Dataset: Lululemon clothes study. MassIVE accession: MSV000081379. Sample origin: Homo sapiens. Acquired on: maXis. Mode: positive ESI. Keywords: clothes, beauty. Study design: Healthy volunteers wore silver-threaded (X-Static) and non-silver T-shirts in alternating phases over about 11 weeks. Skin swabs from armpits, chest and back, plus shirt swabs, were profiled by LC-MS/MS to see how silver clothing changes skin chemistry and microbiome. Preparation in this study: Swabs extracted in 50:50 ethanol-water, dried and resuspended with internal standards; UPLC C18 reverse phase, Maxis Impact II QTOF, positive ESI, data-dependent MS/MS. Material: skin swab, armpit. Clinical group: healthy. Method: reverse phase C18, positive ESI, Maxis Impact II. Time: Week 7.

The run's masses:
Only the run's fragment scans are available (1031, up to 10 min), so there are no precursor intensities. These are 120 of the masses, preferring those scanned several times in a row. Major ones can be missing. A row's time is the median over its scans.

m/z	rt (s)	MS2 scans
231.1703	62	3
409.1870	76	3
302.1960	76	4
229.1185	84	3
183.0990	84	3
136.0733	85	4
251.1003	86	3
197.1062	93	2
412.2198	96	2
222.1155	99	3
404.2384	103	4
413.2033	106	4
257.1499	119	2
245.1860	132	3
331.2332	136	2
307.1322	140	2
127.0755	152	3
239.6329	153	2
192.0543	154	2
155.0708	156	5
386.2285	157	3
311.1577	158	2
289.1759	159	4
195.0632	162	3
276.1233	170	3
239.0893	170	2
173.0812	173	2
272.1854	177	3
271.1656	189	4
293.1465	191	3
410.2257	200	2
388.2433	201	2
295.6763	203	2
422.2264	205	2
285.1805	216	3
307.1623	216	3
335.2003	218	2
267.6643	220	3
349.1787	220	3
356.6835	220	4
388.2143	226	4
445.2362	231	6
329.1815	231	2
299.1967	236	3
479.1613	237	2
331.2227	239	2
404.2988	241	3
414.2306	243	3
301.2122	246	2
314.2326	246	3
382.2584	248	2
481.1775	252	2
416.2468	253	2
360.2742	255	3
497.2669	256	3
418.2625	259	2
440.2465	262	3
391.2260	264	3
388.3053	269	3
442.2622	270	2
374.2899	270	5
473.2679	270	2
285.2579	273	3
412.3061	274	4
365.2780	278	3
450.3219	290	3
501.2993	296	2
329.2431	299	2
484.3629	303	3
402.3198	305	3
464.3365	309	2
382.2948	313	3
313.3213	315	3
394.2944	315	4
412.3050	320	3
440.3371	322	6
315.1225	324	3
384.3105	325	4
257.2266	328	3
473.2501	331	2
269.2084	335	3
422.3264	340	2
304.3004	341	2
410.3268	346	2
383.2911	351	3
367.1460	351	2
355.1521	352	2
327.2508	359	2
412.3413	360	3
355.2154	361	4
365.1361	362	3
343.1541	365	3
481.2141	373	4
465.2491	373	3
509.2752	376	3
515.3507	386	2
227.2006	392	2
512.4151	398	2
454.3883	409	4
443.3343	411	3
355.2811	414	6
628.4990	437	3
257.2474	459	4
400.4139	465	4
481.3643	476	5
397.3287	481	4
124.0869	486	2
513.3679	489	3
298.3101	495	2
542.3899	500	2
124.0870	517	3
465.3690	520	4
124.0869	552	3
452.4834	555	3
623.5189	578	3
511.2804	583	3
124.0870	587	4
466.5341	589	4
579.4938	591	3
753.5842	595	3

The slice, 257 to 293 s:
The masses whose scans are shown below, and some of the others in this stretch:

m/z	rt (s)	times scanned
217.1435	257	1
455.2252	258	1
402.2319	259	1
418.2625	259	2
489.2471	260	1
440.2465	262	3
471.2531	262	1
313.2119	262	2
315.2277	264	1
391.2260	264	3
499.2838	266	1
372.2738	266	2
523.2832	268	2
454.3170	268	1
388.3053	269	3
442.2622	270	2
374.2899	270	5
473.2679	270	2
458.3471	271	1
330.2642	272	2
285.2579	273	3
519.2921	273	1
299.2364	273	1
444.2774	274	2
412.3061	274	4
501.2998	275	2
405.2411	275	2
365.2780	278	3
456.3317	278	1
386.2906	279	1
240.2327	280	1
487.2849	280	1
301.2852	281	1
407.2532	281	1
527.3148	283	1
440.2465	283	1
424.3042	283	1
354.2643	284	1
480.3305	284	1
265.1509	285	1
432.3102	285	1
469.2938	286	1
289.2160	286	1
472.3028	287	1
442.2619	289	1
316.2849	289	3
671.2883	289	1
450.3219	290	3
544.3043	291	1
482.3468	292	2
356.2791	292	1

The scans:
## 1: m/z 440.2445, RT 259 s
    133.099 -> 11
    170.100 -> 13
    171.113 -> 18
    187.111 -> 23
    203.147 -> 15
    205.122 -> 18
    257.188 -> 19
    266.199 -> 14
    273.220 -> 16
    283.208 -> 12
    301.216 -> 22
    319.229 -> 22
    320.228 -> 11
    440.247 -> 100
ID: Ion C21H39NNaO5S+, likely [M+Na]+ of C21H39NO5S; structure open. Another ion of the same compound would help confirm this. (p = 0.85)

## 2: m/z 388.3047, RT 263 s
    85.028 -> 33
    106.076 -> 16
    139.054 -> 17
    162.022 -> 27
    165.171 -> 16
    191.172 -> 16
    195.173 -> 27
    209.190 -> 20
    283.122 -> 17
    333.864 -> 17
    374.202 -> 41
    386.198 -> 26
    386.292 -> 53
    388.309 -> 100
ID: Best ion formula, uncertain: C21H42NO5+. This scan alone may not settle the call.

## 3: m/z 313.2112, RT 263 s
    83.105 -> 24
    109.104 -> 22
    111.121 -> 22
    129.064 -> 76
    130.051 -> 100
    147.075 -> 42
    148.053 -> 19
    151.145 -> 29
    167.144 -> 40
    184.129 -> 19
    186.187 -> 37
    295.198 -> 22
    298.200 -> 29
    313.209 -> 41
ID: Assigned product ions: 186.187 C11H24NO+, 167.144 C11H19O+, 147.075 C5H11N2O3+, 130.051 C5H8NO3+. Ion C16H29N2O4+, likely [M+H]+ of C16H28N2O4; structure open.

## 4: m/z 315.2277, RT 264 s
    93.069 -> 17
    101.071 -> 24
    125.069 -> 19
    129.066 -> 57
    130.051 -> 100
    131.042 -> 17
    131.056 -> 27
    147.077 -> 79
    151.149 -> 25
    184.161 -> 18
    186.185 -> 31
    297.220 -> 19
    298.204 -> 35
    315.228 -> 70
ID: Tentatively 5-amino-5-oxo-2-(undecanoylamino)pentanoic acid, CCCCCCCCCCC(=O)NC(CCC(N)=O)C(=O)O or a related isomer (C16H30N2O4, [M+H]+). (p = 0.51). Likely class: Carboxylic acids and derivatives.
Possible structures for C16H30N2O4 [M+H]+ (probability): 5-amino-5-oxo-2-(undecanoylamino)pentanoic acid, CCCCCCCCCCC(=O)NC(CCC(N)=O)C(=O)O 0.26; something else 0.74

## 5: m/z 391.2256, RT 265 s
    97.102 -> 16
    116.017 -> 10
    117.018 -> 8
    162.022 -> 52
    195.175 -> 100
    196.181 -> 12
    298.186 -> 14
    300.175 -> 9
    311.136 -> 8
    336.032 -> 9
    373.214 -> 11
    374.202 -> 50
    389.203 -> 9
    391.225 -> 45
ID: Tentative formulas, best first: C18H35N2O5S+ 0.35. Neutral losses: NH3 to 374.202, H2O to 373.214. Low-mass fragments fit 97.102 C7H13+.

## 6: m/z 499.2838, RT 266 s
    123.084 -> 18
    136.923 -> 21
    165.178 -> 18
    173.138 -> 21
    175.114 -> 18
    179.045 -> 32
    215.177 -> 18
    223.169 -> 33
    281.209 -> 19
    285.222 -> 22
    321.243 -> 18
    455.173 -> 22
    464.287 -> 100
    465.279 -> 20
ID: Tentatively Leukotriene D-3, CCCCCCCCC=CC=CC=CC(SCC(N)C(=O)NCC(=O)O)C(O)CCCC(=O)O or a related isomer (C25H42N2O6S, [M+H]+). This scan alone may not settle the call. (p = 0.66)

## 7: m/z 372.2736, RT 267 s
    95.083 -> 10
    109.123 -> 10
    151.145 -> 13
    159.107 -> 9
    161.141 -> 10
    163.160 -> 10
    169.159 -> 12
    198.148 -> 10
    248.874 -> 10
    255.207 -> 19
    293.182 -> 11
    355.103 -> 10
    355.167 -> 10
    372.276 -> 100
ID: Best ion formula, uncertain: C20H38NO5+. This spectrum alone may not be enough to confirm it.

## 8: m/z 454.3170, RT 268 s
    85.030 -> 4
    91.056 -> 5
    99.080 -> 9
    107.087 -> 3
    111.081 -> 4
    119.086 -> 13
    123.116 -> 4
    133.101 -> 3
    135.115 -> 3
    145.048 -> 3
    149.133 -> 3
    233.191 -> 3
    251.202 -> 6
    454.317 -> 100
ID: Tentative formulas, best first: C25H44NO6+ 0.54. Assuming C25H44NO6+: peaks explained: 251.202 C16H27O2+, 119.086 C9H11+, 99.080 C6H11O+, 91.056 C7H7+.

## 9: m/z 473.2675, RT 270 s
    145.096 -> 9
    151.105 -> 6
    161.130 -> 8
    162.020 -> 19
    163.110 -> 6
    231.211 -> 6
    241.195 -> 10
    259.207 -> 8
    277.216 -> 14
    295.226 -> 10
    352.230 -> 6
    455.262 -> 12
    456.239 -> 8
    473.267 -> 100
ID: Tentative formulas, best first: C23H41N2O6S+ 0.46; C26H38ClN4O2+ 0.08. Neutral losses: NH3 to 456.239. Low-mass fragments fit 145.096 C6H13N2O2+.

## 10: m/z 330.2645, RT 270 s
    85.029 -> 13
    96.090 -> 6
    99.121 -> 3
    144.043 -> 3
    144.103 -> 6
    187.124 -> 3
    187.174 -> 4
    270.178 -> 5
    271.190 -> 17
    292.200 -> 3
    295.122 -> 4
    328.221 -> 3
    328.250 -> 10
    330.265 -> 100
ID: Level 3: CAR 11:0 | C18H35NO4 | [M+H]+.

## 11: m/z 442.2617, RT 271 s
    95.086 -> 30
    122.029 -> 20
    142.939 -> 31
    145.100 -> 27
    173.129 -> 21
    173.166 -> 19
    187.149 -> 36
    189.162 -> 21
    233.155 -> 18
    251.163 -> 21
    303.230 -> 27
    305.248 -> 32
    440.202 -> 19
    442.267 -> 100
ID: Ion C23H40NO5S+, likely [M+H]+ of C23H39NO5S; structure open. This scan alone may not settle the call. (p = 0.79)

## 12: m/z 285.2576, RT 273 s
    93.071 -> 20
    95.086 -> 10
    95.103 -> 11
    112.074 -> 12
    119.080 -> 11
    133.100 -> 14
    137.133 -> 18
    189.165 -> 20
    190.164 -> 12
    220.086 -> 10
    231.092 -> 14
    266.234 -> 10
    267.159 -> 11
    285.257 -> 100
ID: Best ion formula, uncertain: C21H33+. This scan alone may not settle the call.

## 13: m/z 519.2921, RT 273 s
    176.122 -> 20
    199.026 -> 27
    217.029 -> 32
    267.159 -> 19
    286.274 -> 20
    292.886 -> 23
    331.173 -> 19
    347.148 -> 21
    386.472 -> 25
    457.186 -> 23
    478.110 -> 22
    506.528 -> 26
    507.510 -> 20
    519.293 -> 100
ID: Fragments: 347.148 C17H24NaO6+, 199.026 C8H7O6+. Best ion formula, uncertain: C27H44NaO8+. Much of the strong signal is not assigned to this ion.

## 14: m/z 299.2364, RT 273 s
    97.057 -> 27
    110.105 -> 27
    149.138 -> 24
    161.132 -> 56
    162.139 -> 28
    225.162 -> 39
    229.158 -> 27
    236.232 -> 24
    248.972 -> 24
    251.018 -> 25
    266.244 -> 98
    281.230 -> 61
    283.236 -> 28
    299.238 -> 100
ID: Best ion formula, uncertain: C21H31O+. This scan alone may not settle the call. Much of the strong signal is not assigned to this ion.

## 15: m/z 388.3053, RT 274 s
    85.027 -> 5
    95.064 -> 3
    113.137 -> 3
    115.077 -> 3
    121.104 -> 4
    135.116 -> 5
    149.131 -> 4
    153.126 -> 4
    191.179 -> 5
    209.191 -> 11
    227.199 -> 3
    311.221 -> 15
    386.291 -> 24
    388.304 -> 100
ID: Composition C21H42NO5+; not identified further. This scan alone may not settle the call. (p = 0.96)

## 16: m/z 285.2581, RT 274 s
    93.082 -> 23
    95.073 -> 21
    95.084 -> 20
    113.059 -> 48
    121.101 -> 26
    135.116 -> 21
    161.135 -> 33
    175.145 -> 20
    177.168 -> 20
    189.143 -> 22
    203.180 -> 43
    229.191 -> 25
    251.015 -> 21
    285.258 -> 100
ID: Assigned ions: 203.180 C15H23+, 135.116 C10H15+, 121.101 C9H13+. Best ion formula, uncertain: C21H33+. Much of the strong signal is not assigned to this ion.

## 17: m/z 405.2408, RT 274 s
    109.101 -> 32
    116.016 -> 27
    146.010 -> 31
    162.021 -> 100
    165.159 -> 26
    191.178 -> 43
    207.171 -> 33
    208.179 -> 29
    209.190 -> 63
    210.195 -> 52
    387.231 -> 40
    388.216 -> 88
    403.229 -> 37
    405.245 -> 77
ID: Neutral losses: NH3 to 388.216, H2O to 387.231.

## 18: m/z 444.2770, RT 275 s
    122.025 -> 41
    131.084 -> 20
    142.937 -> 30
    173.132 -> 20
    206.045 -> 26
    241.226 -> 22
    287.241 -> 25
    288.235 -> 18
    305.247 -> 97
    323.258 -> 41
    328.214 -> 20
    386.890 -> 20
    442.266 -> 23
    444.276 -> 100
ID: Best ion formula, uncertain: C23H42NO5S+. (p = 0.58).
Possible structures for C23H41NO5S [M+H]+ (probability): CCCCCCCCCCCCC#CC(SCC(N)C(=O)O)C(O)CCCC(=O)O 0.13; something else 0.87

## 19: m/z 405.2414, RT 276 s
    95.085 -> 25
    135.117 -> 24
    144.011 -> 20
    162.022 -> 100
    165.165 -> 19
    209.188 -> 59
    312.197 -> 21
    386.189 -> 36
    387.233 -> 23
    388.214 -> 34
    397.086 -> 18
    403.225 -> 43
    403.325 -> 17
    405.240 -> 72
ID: Tentative formulas, best first: C19H37N2O5S+ 0.60. The first would be C19H36N2O5S as [M+H]+. Neutral losses: NH3 to 388.214, H2O to 387.233. Low-mass fragments fit 165.165 C12H21+.

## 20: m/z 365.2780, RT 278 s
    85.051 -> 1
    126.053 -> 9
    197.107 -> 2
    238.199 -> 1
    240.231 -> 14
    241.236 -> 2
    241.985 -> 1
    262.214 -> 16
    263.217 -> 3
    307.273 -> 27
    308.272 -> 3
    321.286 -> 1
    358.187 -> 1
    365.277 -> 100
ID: [M+Na]+ of C19H38N2O3; probably Lauramidopropyl betaine, CCCCCCCCCCCC(=O)NCCC[N+](C)(C)CC(=O)[O-] or a near isomer. (p = 0.89) Likely class: Carboxylic acids and derivatives.

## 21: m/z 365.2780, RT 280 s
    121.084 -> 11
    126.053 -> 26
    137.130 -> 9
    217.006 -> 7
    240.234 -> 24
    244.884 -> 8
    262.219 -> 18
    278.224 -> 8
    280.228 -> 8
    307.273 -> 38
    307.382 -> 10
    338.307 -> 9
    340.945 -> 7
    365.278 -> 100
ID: [M+Na]+ of C19H38N2O3; probably Lauramidopropyl betaine, CCCCCCCCCCCC(=O)NCCC[N+](C)(C)CC(=O)[O-] or a near isomer. (p = 0.73)

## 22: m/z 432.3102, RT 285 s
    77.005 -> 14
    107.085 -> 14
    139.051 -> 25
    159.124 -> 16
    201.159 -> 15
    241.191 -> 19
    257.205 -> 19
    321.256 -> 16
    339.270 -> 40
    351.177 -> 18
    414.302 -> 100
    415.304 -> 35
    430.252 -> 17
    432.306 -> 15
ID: Assigned ions: 414.302 C26H40NO3+, 339.270 C24H35O+, 321.256 C24H33+, 107.085 C8H11+. Best ion formula, uncertain: C26H42NO4+. Much of the strong signal is not assigned to this ion.

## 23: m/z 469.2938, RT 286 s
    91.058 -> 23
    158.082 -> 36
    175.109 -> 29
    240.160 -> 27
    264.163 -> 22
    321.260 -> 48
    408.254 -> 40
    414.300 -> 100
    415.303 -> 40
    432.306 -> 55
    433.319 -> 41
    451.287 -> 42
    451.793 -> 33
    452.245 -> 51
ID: Neutral losses: H2O to 451.287, HCl to 433.319.

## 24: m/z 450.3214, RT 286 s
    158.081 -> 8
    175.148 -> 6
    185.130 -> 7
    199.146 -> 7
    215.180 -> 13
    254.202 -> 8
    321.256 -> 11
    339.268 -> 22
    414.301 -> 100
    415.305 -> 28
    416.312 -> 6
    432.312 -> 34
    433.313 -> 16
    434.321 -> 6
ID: Level 3: C26H43NO5 | [M+H]+ | Glycoursodeoxycholic acid or isomer | OC1CCC2(C)C(C1)CC(O)C1C2CCC2(C)C(C(C)CCC(=O)NCC(=O)O)CCC12. Belongs to Lipids and lipid-like molecules / Steroids and steroid derivatives.

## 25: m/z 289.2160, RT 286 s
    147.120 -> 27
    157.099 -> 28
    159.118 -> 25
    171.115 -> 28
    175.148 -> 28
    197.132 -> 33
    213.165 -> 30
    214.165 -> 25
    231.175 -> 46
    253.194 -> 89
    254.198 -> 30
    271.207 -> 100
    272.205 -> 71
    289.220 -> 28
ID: Peaks explained: 271.207 C19H27O+, 253.194 C19H25+, 231.175 C16H23O+, 213.165 C16H21+. Ion C19H29O2+, likely [M+H]+ of C19H28O2; structure open. Much of the strong signal is not assigned to this ion.

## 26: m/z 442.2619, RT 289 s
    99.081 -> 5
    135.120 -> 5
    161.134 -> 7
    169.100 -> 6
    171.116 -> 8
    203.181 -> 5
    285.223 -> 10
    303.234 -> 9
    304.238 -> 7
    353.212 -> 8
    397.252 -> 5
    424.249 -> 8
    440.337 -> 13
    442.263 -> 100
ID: Neutral losses: H2O to 424.249.

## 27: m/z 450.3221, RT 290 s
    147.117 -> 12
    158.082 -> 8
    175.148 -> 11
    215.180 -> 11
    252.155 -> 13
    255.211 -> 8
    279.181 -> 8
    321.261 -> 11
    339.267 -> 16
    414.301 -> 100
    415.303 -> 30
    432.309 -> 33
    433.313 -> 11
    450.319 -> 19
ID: [M+H]+ of C26H43NO5; best candidate, uncertain: glycodeoxycholic acid, CC(CCC(=O)NCC(=O)O)C1CCC2C3CCC4CC(O)CCC4(C)C3CC(O)C12C. (p = 0.54). Likely class: Steroids and steroid derivatives.
Possible structures for C26H43NO5 [M+H]+ (probability): glycodeoxycholic acid, CC(CCC(=O)NCC(=O)O)C1CCC2C3CCC4CC(O)CCC4(C)C3CC(O)C12C 0.54; Glycohyodeoxycholic acid, CC(CCC(=O)NCC(=O)O)C1CCC2C3CC(O)C4CC(O)CCC4(C)C3CCC12C 0.05; something else 0.41

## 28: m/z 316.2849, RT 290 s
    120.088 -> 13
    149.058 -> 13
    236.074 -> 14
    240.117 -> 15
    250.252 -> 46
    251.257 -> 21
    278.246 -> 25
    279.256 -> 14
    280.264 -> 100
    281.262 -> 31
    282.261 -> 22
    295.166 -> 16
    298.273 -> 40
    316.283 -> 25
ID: Fragments: 298.273 C18H36NO2+, 280.264 C18H34NO+, 250.252 C17H32N+. Best ion formula, uncertain: C18H38NO3+.

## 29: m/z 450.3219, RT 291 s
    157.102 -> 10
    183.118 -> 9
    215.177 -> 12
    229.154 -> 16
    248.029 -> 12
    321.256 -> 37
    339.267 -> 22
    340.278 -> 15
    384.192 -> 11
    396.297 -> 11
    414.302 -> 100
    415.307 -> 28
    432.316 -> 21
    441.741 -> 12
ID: Ion C26H44NO5+, likely [M+H]+ of C26H43NO5; structure open. (p = 0.90) Likely class: Steroids and steroid derivatives.

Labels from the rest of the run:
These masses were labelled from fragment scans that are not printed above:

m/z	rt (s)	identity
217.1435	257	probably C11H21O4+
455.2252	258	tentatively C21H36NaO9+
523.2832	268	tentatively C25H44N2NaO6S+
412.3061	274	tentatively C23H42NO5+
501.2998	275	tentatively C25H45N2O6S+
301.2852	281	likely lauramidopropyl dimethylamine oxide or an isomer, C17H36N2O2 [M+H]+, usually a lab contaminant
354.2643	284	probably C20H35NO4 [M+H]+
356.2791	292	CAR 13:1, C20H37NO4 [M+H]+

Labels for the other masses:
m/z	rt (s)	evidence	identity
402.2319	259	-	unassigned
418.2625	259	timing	probably [M+H]+ of the molecule that gives 440.2465 (C21H39NO5S)
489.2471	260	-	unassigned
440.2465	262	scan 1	probably C21H39NO5S [M+Na]+
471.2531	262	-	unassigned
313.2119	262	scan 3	probably C16H28N2O4 [M+H]+
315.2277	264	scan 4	tentatively 5-amino-5-oxo-2-(undecanoylamino)pentanoic acid or an isomer, C16H30N2O4 [M+H]+
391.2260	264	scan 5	unassigned
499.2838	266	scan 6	tentatively Leukotriene D-3 or an isomer, C25H42N2O6S [M+H]+
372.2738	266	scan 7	tentatively C20H38NO5+
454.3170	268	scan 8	unassigned
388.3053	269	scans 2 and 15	tentatively C21H42NO5+
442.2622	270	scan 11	probably C23H39NO5S [M+H]+
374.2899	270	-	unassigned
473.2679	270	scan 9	unassigned
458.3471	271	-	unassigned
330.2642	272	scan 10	CAR 11:0, C18H35NO4 [M+H]+
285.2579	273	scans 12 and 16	tentatively C21H33+
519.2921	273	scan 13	tentatively C27H44NaO8+ (the spectrum may be mixed)
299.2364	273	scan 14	tentatively C21H31O+ (the spectrum may be mixed)
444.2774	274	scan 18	tentatively C23H42NO5S+
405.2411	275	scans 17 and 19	unassigned
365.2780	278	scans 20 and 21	likely Lauramidopropyl betaine or an isomer, C19H38N2O3 [M+Na]+, usually a lab contaminant
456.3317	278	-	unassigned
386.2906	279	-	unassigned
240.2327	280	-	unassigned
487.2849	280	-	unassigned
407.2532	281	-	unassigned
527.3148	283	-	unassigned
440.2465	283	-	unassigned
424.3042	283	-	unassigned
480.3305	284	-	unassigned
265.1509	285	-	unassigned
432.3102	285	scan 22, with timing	probably [M+H-H2O]+ of the molecule that gives 450.3219 (tentatively Glycoursodeoxycholic acid or an isomer)
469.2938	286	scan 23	unassigned
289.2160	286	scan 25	probably C19H28O2 [M+H]+ (the spectrum may be mixed)
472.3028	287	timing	probably [M+Na]+ of the molecule that gives 450.3219 (tentatively Glycoursodeoxycholic acid or an isomer)
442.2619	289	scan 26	unassigned
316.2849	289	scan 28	tentatively C18H38NO3+
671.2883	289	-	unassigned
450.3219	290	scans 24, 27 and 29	tentatively Glycoursodeoxycholic acid or an isomer, C26H43NO5 [M+H]+
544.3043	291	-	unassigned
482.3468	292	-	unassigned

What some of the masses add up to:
- At 262 s, 2 masses probably come from one molecule, C21H39NO5S: 440.2465 [M+Na]+ and 418.2625 [M+H]+.
- At 290 s, 3 masses probably come from one molecule, tentatively Glycoursodeoxycholic acid or an isomer (C26H43NO5): 450.3219 [M+H]+, 472.3028 [M+Na]+ and 432.3102 [M+H-H2O]+.